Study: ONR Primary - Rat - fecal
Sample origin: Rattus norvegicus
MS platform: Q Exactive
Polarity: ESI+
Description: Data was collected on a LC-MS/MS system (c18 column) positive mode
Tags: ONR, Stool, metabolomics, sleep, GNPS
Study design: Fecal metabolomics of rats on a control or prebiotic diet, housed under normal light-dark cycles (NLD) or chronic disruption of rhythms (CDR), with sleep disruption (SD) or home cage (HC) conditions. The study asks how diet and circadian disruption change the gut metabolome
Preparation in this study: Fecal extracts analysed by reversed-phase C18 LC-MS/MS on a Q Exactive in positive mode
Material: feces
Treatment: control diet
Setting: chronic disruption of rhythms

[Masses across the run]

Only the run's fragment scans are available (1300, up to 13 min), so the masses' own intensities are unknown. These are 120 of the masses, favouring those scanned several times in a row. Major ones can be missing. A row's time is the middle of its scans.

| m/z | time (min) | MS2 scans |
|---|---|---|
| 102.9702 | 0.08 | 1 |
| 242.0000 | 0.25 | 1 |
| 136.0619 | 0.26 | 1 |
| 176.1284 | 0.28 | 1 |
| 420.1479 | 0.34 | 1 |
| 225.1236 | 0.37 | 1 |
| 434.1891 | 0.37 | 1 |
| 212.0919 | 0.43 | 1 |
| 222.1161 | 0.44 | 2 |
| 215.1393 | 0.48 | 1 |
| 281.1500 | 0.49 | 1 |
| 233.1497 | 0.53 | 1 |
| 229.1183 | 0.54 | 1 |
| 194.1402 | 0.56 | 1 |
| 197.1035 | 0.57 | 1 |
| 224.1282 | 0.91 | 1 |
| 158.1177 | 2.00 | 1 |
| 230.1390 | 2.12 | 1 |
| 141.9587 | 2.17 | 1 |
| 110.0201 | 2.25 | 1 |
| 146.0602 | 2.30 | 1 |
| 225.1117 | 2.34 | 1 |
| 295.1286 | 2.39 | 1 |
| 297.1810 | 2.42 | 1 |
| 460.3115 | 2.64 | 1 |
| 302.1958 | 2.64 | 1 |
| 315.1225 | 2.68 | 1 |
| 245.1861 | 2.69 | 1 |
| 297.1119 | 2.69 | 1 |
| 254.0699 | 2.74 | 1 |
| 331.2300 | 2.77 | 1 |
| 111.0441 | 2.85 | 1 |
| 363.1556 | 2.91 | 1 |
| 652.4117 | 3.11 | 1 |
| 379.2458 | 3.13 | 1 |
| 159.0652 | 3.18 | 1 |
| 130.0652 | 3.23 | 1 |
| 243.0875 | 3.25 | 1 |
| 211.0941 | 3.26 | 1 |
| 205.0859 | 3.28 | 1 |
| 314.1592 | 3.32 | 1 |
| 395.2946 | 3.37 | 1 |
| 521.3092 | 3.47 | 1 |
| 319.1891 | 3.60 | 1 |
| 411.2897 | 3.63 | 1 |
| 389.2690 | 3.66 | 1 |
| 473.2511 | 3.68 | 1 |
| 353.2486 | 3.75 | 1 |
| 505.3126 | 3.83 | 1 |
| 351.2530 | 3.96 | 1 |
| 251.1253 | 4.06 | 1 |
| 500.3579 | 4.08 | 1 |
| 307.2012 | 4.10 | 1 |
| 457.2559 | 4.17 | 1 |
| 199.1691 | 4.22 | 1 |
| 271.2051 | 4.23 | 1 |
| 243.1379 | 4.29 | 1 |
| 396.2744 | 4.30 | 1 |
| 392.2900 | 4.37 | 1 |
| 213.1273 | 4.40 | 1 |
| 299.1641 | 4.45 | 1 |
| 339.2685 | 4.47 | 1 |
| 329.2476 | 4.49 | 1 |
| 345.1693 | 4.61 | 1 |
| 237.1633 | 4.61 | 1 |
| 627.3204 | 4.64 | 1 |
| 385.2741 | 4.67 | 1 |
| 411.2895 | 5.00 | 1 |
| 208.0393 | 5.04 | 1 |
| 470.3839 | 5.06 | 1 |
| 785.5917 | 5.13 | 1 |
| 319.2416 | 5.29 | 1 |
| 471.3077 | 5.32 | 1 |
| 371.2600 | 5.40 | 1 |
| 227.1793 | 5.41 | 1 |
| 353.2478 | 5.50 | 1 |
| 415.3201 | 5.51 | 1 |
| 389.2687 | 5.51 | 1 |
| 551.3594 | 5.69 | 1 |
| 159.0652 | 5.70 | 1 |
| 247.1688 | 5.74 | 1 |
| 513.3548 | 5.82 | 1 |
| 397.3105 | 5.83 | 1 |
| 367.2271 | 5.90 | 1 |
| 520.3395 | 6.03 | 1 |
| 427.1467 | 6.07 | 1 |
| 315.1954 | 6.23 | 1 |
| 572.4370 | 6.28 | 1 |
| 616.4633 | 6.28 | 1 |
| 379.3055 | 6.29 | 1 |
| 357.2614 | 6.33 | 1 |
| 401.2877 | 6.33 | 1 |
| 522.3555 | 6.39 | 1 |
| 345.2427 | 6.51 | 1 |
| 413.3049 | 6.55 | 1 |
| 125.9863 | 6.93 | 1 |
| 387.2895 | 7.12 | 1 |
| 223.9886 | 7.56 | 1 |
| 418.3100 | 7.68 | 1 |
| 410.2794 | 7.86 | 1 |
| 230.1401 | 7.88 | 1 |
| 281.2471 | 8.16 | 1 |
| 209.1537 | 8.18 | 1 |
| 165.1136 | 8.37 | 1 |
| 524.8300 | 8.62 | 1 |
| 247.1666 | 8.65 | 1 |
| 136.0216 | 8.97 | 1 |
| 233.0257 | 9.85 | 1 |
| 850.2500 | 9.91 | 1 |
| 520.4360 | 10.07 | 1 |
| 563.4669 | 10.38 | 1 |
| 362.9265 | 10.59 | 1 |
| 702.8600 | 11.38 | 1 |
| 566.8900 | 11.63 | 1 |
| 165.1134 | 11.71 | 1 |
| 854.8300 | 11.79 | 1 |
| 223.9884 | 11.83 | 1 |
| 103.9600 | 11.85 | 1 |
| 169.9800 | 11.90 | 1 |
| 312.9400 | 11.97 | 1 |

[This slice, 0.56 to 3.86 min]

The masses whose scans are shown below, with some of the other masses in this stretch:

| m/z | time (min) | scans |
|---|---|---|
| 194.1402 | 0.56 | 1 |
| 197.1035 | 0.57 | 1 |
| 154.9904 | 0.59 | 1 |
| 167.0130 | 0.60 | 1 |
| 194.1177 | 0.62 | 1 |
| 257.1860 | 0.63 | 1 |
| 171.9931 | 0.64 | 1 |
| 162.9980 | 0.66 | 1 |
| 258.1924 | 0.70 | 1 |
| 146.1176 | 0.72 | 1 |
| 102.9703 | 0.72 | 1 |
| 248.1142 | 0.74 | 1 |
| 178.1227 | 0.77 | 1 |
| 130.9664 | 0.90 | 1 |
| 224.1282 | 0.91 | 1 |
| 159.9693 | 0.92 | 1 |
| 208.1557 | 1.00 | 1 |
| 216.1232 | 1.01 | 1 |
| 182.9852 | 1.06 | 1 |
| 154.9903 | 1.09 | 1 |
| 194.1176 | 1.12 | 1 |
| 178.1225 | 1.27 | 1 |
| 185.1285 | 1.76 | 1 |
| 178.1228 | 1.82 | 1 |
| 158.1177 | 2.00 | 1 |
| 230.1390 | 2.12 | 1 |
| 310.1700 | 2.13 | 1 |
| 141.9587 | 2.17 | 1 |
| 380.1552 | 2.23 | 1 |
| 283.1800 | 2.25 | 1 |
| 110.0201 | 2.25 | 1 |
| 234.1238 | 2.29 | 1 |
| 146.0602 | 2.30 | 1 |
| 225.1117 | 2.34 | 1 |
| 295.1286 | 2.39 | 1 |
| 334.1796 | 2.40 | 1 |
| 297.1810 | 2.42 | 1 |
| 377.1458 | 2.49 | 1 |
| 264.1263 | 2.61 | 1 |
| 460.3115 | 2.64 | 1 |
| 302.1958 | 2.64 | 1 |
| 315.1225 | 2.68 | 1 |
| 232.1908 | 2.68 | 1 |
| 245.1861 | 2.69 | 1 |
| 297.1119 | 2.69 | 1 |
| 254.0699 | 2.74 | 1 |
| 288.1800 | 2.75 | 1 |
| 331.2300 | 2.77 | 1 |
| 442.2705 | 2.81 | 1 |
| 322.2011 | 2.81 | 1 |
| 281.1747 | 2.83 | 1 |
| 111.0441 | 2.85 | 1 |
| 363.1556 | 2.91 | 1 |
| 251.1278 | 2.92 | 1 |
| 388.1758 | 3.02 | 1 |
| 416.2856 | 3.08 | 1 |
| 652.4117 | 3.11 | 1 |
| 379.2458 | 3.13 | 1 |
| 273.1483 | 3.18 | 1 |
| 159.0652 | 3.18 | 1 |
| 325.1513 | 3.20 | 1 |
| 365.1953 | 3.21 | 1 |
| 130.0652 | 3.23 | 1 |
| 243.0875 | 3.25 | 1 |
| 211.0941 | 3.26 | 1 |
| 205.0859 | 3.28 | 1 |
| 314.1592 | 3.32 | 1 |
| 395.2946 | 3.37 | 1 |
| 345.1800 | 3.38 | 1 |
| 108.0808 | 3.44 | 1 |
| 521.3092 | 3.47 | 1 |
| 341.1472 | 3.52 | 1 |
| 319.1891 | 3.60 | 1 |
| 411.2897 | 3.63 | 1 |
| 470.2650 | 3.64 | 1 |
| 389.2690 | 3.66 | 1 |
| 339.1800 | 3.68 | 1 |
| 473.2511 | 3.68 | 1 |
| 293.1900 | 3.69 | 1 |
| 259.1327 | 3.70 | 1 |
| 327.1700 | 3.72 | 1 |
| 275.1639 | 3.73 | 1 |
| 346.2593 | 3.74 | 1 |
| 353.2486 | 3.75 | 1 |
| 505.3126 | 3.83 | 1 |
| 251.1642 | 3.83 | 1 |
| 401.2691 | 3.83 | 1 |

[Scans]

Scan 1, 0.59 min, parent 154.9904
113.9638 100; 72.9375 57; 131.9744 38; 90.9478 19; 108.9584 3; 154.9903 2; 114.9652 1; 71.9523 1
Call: Likely inorganic or metal-containing ion. Estimated probability 0.80.

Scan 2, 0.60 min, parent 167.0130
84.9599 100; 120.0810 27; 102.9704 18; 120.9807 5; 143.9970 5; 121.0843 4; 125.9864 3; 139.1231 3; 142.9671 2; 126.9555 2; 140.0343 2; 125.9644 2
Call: Probably not a sample metabolite as such: calcium adduct ion, CaC5H7N2O2+. Estimated probability 0.86.

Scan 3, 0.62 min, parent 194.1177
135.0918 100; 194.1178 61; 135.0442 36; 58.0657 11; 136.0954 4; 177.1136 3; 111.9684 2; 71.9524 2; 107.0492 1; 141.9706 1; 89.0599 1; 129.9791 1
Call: Best ion formula, uncertain: C11H16NO2+.

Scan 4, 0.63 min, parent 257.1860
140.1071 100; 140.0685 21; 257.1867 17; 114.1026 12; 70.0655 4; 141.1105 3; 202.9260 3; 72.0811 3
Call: Best ion formula, uncertain: C13H25N2O3+. This ion alone may not settle the call. Estimated probability 0.82.
Assigned peaks: m/z 257.1867 precursor; m/z 140.1071 C8H14NO+

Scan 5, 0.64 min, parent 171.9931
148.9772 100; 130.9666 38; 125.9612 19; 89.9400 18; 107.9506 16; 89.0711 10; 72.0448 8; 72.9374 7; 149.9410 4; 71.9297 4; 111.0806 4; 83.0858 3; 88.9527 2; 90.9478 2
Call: Likely inorganic or metal-containing ion. Estimated probability 0.80.

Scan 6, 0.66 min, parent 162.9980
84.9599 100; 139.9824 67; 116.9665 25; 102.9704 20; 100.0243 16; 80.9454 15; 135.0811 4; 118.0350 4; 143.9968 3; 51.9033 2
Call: Likely inorganic or metal-containing ion. Estimated probability 0.80.

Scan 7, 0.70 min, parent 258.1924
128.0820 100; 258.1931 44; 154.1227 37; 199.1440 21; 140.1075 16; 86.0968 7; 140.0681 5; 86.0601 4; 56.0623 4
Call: C11H24N5O2+; most likely C11H23N5O2 as [M+H]+. No structure assigned. Estimated probability 0.85. Likely class: Carboxylic acids and derivatives.
Assigned peaks: m/z 258.1931 precursor; m/z 199.1440 C10H19N2O2+ (CH5N3 lost); m/z 154.1227 C9H16NO+; m/z 140.1075 C8H14NO+; m/z 128.0820 C5H10N3O+; m/z 86.0968 C5H12N+; m/z 86.0601 C4H8NO+
Structure candidates for C11H23N5O2 [M+H]+, most likely first: 0.12 CC(C)CC(NC(=O)CCCN=C(N)N)C(N)=O (in silico); 0.05 CCC(C)C(NC(=O)CCCN=C(N)N)C(N)=O (in silico); 0.83 something else

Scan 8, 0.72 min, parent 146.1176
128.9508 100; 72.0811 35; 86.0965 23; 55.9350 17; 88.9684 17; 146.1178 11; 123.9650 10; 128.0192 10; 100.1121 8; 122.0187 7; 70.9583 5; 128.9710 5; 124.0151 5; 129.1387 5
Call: The ion is C7H16NO2+. Much of the strong signal is not assigned to this ion.

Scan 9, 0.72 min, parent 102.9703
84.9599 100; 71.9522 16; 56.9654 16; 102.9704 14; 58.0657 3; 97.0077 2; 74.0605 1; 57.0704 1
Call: Likely inorganic or metal-containing ion. Estimated probability 0.80.

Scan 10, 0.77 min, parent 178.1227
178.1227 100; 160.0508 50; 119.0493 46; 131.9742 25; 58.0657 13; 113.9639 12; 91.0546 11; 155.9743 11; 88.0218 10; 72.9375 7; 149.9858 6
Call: The ion is C11H16NO+.

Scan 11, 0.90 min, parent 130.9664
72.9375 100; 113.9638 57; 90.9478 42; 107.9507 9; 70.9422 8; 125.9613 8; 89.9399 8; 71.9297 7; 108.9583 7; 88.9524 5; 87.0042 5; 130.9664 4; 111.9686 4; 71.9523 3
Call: Likely inorganic or metal-containing ion. Estimated probability 0.80.

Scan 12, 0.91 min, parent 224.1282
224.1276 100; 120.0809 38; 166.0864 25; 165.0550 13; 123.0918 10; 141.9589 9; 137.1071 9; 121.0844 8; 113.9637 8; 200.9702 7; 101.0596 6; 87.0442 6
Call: Best ion formula, uncertain: C12H18NO3+. Estimated probability 0.76.
Assigned peaks: m/z 224.1276 precursor; m/z 166.0864 C9H12NO2+ (C3H6O lost); m/z 165.0550 C9H9O3+ (C3H9N lost); m/z 120.0809 C8H10N+; m/z 101.0596 C5H9O2+; m/z 87.0442 C4H7O2+

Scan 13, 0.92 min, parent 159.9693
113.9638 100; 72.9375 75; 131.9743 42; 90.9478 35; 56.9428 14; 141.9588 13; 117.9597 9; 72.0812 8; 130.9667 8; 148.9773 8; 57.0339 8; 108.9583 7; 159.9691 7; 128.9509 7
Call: Likely inorganic or metal-containing ion. Estimated probability 0.80.

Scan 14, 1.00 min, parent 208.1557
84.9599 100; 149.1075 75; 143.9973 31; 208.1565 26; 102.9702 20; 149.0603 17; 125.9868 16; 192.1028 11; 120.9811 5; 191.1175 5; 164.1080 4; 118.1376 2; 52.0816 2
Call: Best ion formula, uncertain: C10H18N5+. Much of the strong signal is not assigned to this ion.

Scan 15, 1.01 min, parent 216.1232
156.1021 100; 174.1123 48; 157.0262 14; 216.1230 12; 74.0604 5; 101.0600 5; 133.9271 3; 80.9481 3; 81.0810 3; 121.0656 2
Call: C10H18NO4+; most likely C10H17NO4 as [M+H]+. No structure assigned. Estimated probability 0.85.
Assigned peaks: m/z 216.1230 precursor; m/z 174.1123 C8H16NO3+ (C2H2O lost); m/z 156.1021 C8H14NO2+ (C2H4O2 lost); m/z 101.0600 C5H9O2+; m/z 74.0604 C3H8NO+

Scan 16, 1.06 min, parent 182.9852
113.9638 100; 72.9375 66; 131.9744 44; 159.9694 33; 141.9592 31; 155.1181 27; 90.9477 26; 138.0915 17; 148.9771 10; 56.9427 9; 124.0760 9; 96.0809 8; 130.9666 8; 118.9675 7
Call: Likely inorganic or metal-containing ion. Estimated probability 0.80.

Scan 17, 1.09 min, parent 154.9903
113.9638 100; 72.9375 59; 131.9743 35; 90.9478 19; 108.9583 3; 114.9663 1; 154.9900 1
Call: Likely inorganic or metal-containing ion. Estimated probability 0.80.

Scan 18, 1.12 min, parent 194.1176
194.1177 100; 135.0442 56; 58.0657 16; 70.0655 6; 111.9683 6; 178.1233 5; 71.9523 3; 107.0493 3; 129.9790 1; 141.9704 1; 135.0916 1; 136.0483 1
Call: Tentatively (4-carboxyphenyl)methyl-trimethylazanium, C[N+](C)(C)Cc1ccc(C(=O)O)cc1 or a related isomer (C11H16NO2, [M]+). Estimated probability 0.52.
Assigned peaks: m/z 194.1177 precursor; m/z 135.0442 C8H7O2+ (C3H9N lost); m/z 107.0493 C7H7O+ (C4H9NO lost); m/z 70.0655 C4H8N+; m/z 58.0657 C3H8N+
Structure candidates for C11H16NO2 [M]+, most likely first: 0.48 (4-carboxyphenyl)methyl-trimethylazanium, C[N+](C)(C)Cc1ccc(C(=O)O)cc1; 0.06 (3-carboxyphenyl)methyl-trimethylazanium, C[N+](C)(C)Cc1cccc(C(=O)O)c1; 0.46 something else

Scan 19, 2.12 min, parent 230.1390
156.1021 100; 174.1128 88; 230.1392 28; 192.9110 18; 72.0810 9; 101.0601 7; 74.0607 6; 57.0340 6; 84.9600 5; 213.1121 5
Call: Best ion formula, uncertain: C11H20NO4+. This ion alone may not settle the call. Estimated probability 0.66.
Assigned peaks: m/z 230.1392 precursor; m/z 213.1121 C11H17O4+ (NH3 lost); m/z 174.1128 C8H16NO3+ (C3H4O lost); m/z 156.1021 C8H14NO2+ (C3H6O2 lost); m/z 101.0601 C5H9O2+; m/z 74.0607 C3H8NO+; m/z 72.0810 C4H10N+; m/z 57.0340 C3H5O+

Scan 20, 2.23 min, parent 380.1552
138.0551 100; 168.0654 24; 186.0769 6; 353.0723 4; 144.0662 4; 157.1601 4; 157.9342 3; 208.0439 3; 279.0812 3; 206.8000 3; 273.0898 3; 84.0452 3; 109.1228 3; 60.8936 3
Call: Best ion formula, uncertain: C15H26NO10+. Estimated probability 0.77. Likely class: Organooxygen compounds.
Assigned peaks: m/z 186.0769 C8H12NO4+; m/z 168.0654 C8H10NO3+; m/z 138.0551 C7H8NO2+

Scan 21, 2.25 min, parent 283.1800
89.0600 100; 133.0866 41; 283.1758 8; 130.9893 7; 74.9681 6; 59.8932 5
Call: Fragments with one fitting formula: 133.0866 C6H13O3+, 89.0600 C4H9O2+. Possible markers: 133.0866 (polyethylene glycol unit), 89.0600 (polyethylene glycol unit). Tentative formulas, best first: C10H27N4O3S+, score 0.39.

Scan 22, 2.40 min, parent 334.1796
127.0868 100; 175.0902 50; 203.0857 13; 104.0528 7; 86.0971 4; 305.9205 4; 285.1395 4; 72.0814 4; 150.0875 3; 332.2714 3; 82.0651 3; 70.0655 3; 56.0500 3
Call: C14H28N3O4S+; most likely C14H27N3O4S as [M+H]+. No structure assigned. Estimated probability 0.96.
Assigned peaks: m/z 203.0857 C8H15N2O2S+; m/z 175.0902 C7H15N2OS+; m/z 127.0868 C6H11N2O+; m/z 104.0528 C4H10NS+
Structure candidates for C14H27N3O4S [M+H]+, most likely first: 0.25 Ala-Met-Ile, CCC(C)C(NC(=O)C(CCSC)NC(=O)C(C)N)C(=O)O; 0.75 something else

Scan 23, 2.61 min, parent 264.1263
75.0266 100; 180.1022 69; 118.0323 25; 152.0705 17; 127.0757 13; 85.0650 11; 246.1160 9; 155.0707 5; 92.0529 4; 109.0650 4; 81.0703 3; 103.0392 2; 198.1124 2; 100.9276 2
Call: C11H22NO4S+; most likely C11H21NO4S as [M+H]+. No structure assigned. Estimated probability 0.90.
Assigned peaks: m/z 246.1160 C11H20NO3S+ (H2O lost); m/z 180.1022 C10H14NO2+; m/z 155.0707 C8H11O3+; m/z 152.0705 C8H10NO2+; m/z 127.0757 C7H11O2+; m/z 118.0323 C4H8NOS+; m/z 85.0650 C5H9O+; m/z 75.0266 C3H7S+

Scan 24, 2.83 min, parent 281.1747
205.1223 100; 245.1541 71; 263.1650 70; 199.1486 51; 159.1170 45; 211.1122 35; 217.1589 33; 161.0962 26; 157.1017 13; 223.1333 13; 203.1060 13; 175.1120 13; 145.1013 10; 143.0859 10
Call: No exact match. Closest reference: 10,12-dihydroxy-9-methyl-4,13-dimethylene-6-oxatricyclo[7.4.0.0<3,7>]tridecan- 5-one, C=C1C(=O)OC2CC3(C)C(O)CC(O)C(=C)C3CC12 ([M+H]+ 265.1434), shifted by +16.0313 (+CH4). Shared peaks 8, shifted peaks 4. Likely C16H24O4, observed as [M+H]+. Treat the relationship as a lead only.
Assigned peaks: m/z 263.1650 C16H23O3+ (H2O lost); m/z 245.1541 C16H21O2+ (2 H2O lost); m/z 217.1589 C15H21O+ (CH2O2 + H2O lost); m/z 211.1122 C15H15O+; m/z 205.1223 C13H17O2+ (C3H8O2 lost); m/z 203.1060 C13H15O2+; m/z 199.1486 C15H19+; m/z 159.1170 C12H15+; m/z 143.0859 C11H11+

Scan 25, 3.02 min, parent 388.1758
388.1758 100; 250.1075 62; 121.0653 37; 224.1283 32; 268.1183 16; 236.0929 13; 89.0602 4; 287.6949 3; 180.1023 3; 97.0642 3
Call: The ion is C21H26NO6+. Estimated probability 0.90.
Assigned peaks: m/z 388.1758 precursor; m/z 268.1183 C13H18NO5+; m/z 250.1075 C13H16NO4+; m/z 236.0929 C12H14NO4+; m/z 224.1283 C12H18NO3+; m/z 180.1023 C10H14NO2+; m/z 121.0653 C8H9O+; m/z 97.0642 C6H9O+

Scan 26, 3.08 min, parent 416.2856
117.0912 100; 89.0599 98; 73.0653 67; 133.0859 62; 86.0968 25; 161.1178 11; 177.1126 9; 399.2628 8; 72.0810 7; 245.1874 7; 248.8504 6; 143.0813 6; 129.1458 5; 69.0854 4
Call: The ion is C18H42NO9+. Estimated probability 1.00.
Assigned peaks: m/z 177.1126 C8H17O4+; m/z 161.1178 C8H17O3+; m/z 133.0859 C6H13O3+; m/z 117.0912 C6H13O2+; m/z 89.0599 C4H9O2+; m/z 73.0653 C4H9O+

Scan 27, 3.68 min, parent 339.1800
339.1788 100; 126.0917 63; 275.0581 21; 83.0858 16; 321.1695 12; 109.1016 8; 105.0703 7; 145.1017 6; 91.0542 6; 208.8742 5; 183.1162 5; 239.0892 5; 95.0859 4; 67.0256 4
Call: Best ion formula, uncertain: C18H27O6+. This ion alone may not settle the call.

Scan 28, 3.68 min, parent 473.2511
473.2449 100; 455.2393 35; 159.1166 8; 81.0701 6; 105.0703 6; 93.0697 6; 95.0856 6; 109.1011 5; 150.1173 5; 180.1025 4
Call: Fragments with one fitting formula: 159.1166 C12H15+, 109.1011 C8H13+, 105.0703 C8H9+, 95.0856 C7H11+, 93.0697 C7H9+, 81.0701 C6H9+. Tentative formulas, best first: C22H37N2O9+, score 0.25.

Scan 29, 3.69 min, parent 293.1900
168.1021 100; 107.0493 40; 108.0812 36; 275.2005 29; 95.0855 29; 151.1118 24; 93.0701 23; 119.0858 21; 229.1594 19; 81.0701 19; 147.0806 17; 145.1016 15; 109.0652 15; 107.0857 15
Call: Fragments with one fitting formula: 145.1016 C11H13+, 119.0858 C9H11+, 109.0652 C7H9O+, 107.0857 C8H11+, 107.0493 C7H7O+, 95.0855 C7H11+, 93.0701 C7H9+, 81.0701 C6H9+.

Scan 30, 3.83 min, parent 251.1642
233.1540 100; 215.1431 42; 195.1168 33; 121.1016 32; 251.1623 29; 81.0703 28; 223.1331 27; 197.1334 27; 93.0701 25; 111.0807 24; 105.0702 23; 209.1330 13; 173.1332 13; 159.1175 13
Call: The ion is C15H23O3+. Estimated probability 1.00.
Assigned peaks: m/z 251.1623 precursor; m/z 233.1540 C15H21O2+ (H2O lost); m/z 223.1331 C13H19O3+ (C2H4 lost); m/z 215.1431 C15H19O+ (2 H2O lost); m/z 197.1334 C15H17+ (3 H2O lost); m/z 173.1332 C13H17+ (C2H6O3 lost); m/z 159.1175 C12H15+ (C3H8O3 lost); m/z 121.1016 C9H13+; m/z 111.0807 C7H11O+; m/z 105.0702 C8H9+; m/z 93.0701 C7H9+; m/z 81.0703 C6H9+

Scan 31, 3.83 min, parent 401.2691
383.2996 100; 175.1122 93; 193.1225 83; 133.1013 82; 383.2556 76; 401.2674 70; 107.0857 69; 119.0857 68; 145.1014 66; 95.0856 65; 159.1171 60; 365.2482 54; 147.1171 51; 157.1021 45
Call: Best ion formula, uncertain: C25H37O4+. Estimated probability 0.54.
Assigned peaks: m/z 401.2674 precursor; m/z 365.2482 C25H33O2+ (2 H2O lost); m/z 193.1225 C12H17O2+; m/z 175.1122 C12H15O+; m/z 159.1171 C12H15+; m/z 157.1021 C12H13+; m/z 147.1171 C11H15+; m/z 145.1014 C11H13+; m/z 133.1013 C10H13+; m/z 119.0857 C9H11+; m/z 107.0857 C8H11+; m/z 95.0856 C7H11+

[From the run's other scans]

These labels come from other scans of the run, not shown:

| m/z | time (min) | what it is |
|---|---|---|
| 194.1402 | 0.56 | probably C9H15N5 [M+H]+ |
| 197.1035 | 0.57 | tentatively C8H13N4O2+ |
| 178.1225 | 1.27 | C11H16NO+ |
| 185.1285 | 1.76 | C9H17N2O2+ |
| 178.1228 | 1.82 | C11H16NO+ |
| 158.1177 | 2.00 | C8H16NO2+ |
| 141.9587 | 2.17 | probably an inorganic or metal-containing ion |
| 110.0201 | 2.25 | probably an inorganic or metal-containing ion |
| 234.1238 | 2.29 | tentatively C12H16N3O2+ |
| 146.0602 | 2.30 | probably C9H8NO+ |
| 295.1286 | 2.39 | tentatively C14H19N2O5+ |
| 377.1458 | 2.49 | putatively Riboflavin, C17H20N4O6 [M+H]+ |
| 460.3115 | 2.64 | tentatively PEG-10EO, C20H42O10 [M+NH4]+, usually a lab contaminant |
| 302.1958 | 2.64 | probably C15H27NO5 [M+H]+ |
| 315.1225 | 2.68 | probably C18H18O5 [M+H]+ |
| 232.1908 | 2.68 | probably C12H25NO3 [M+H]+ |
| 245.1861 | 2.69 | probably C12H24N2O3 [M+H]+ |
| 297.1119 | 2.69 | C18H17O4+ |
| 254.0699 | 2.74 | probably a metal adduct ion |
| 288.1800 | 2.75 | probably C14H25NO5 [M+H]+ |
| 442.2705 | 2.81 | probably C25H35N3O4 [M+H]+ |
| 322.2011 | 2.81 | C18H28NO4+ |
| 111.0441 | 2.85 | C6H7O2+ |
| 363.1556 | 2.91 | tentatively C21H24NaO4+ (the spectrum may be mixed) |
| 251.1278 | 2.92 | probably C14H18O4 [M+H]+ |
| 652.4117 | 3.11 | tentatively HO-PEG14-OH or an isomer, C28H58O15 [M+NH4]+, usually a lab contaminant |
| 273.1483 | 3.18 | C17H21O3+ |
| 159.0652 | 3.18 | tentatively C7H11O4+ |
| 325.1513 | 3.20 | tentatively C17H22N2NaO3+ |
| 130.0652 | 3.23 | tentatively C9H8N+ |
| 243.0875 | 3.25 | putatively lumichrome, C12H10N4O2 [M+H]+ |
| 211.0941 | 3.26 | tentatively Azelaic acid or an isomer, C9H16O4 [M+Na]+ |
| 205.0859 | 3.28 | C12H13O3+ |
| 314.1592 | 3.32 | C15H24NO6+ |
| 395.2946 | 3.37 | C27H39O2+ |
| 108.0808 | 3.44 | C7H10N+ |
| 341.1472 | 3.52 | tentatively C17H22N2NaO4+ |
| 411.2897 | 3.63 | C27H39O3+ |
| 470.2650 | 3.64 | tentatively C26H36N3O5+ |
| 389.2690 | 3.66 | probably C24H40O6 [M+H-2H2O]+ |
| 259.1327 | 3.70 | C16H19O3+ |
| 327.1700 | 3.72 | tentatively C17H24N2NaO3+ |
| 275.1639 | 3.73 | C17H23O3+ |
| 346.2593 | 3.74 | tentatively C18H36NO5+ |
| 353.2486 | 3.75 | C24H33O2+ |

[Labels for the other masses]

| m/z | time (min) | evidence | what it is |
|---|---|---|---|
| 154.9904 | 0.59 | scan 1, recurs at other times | probably an inorganic or metal-containing ion (perhaps background, or a peak's tail) |
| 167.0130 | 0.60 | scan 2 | probably a calcium adduct ion |
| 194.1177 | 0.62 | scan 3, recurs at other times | tentatively C11H16NO2+ (perhaps background, or a peak's tail) |
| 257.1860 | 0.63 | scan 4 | tentatively C13H25N2O3+ |
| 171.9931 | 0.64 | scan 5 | probably an inorganic or metal-containing ion |
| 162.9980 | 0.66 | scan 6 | probably an inorganic or metal-containing ion |
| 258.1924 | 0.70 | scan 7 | probably C11H23N5O2 [M+H]+ |
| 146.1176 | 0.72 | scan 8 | probably C7H16NO2+ (the spectrum may be mixed) |
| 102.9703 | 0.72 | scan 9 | probably an inorganic or metal-containing ion |
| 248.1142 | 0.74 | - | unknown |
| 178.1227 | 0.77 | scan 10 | probably C11H16NO+ |
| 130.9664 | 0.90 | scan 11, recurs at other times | probably an inorganic or metal-containing ion (perhaps background, or a peak's tail) |
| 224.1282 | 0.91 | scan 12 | tentatively C12H18NO3+ |
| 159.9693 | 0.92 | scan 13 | probably an inorganic or metal-containing ion |
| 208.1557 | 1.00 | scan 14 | tentatively C10H18N5+ (the spectrum may be mixed) |
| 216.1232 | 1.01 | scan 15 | probably C10H17NO4 [M+H]+ |
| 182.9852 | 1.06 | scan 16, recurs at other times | probably an inorganic or metal-containing ion (perhaps background, or a peak's tail) |
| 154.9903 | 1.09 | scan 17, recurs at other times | probably an inorganic or metal-containing ion (perhaps background, or a peak's tail) |
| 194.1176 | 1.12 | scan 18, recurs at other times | tentatively (4-carboxyphenyl)methyl-trimethylazanium or an isomer, C11H16NO2 [M]+, usually a lab contaminant (perhaps background, or a peak's tail) |
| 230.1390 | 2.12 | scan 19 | tentatively C11H20NO4+ |
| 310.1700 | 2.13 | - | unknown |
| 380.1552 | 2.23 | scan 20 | tentatively C15H26NO10+ |
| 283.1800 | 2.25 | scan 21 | unknown |
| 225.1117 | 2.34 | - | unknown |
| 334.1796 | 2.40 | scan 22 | probably C14H27N3O4S [M+H]+ |
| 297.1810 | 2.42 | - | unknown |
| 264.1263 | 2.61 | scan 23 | probably C11H21NO4S [M+H]+ |
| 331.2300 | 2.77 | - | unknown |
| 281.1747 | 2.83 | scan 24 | probably C16H24O4 [M+H]+ |
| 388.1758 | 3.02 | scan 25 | C21H26NO6+ |
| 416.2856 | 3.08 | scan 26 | C18H42NO9+ |
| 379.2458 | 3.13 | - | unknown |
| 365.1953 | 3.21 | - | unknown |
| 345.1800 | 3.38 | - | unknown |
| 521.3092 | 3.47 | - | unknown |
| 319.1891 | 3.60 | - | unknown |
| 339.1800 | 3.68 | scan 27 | tentatively C18H27O6+ |
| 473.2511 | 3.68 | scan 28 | unknown |
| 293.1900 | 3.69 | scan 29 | unknown |
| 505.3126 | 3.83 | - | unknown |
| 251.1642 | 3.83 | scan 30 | C15H23O3+ |
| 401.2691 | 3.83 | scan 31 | tentatively C25H37O4+ |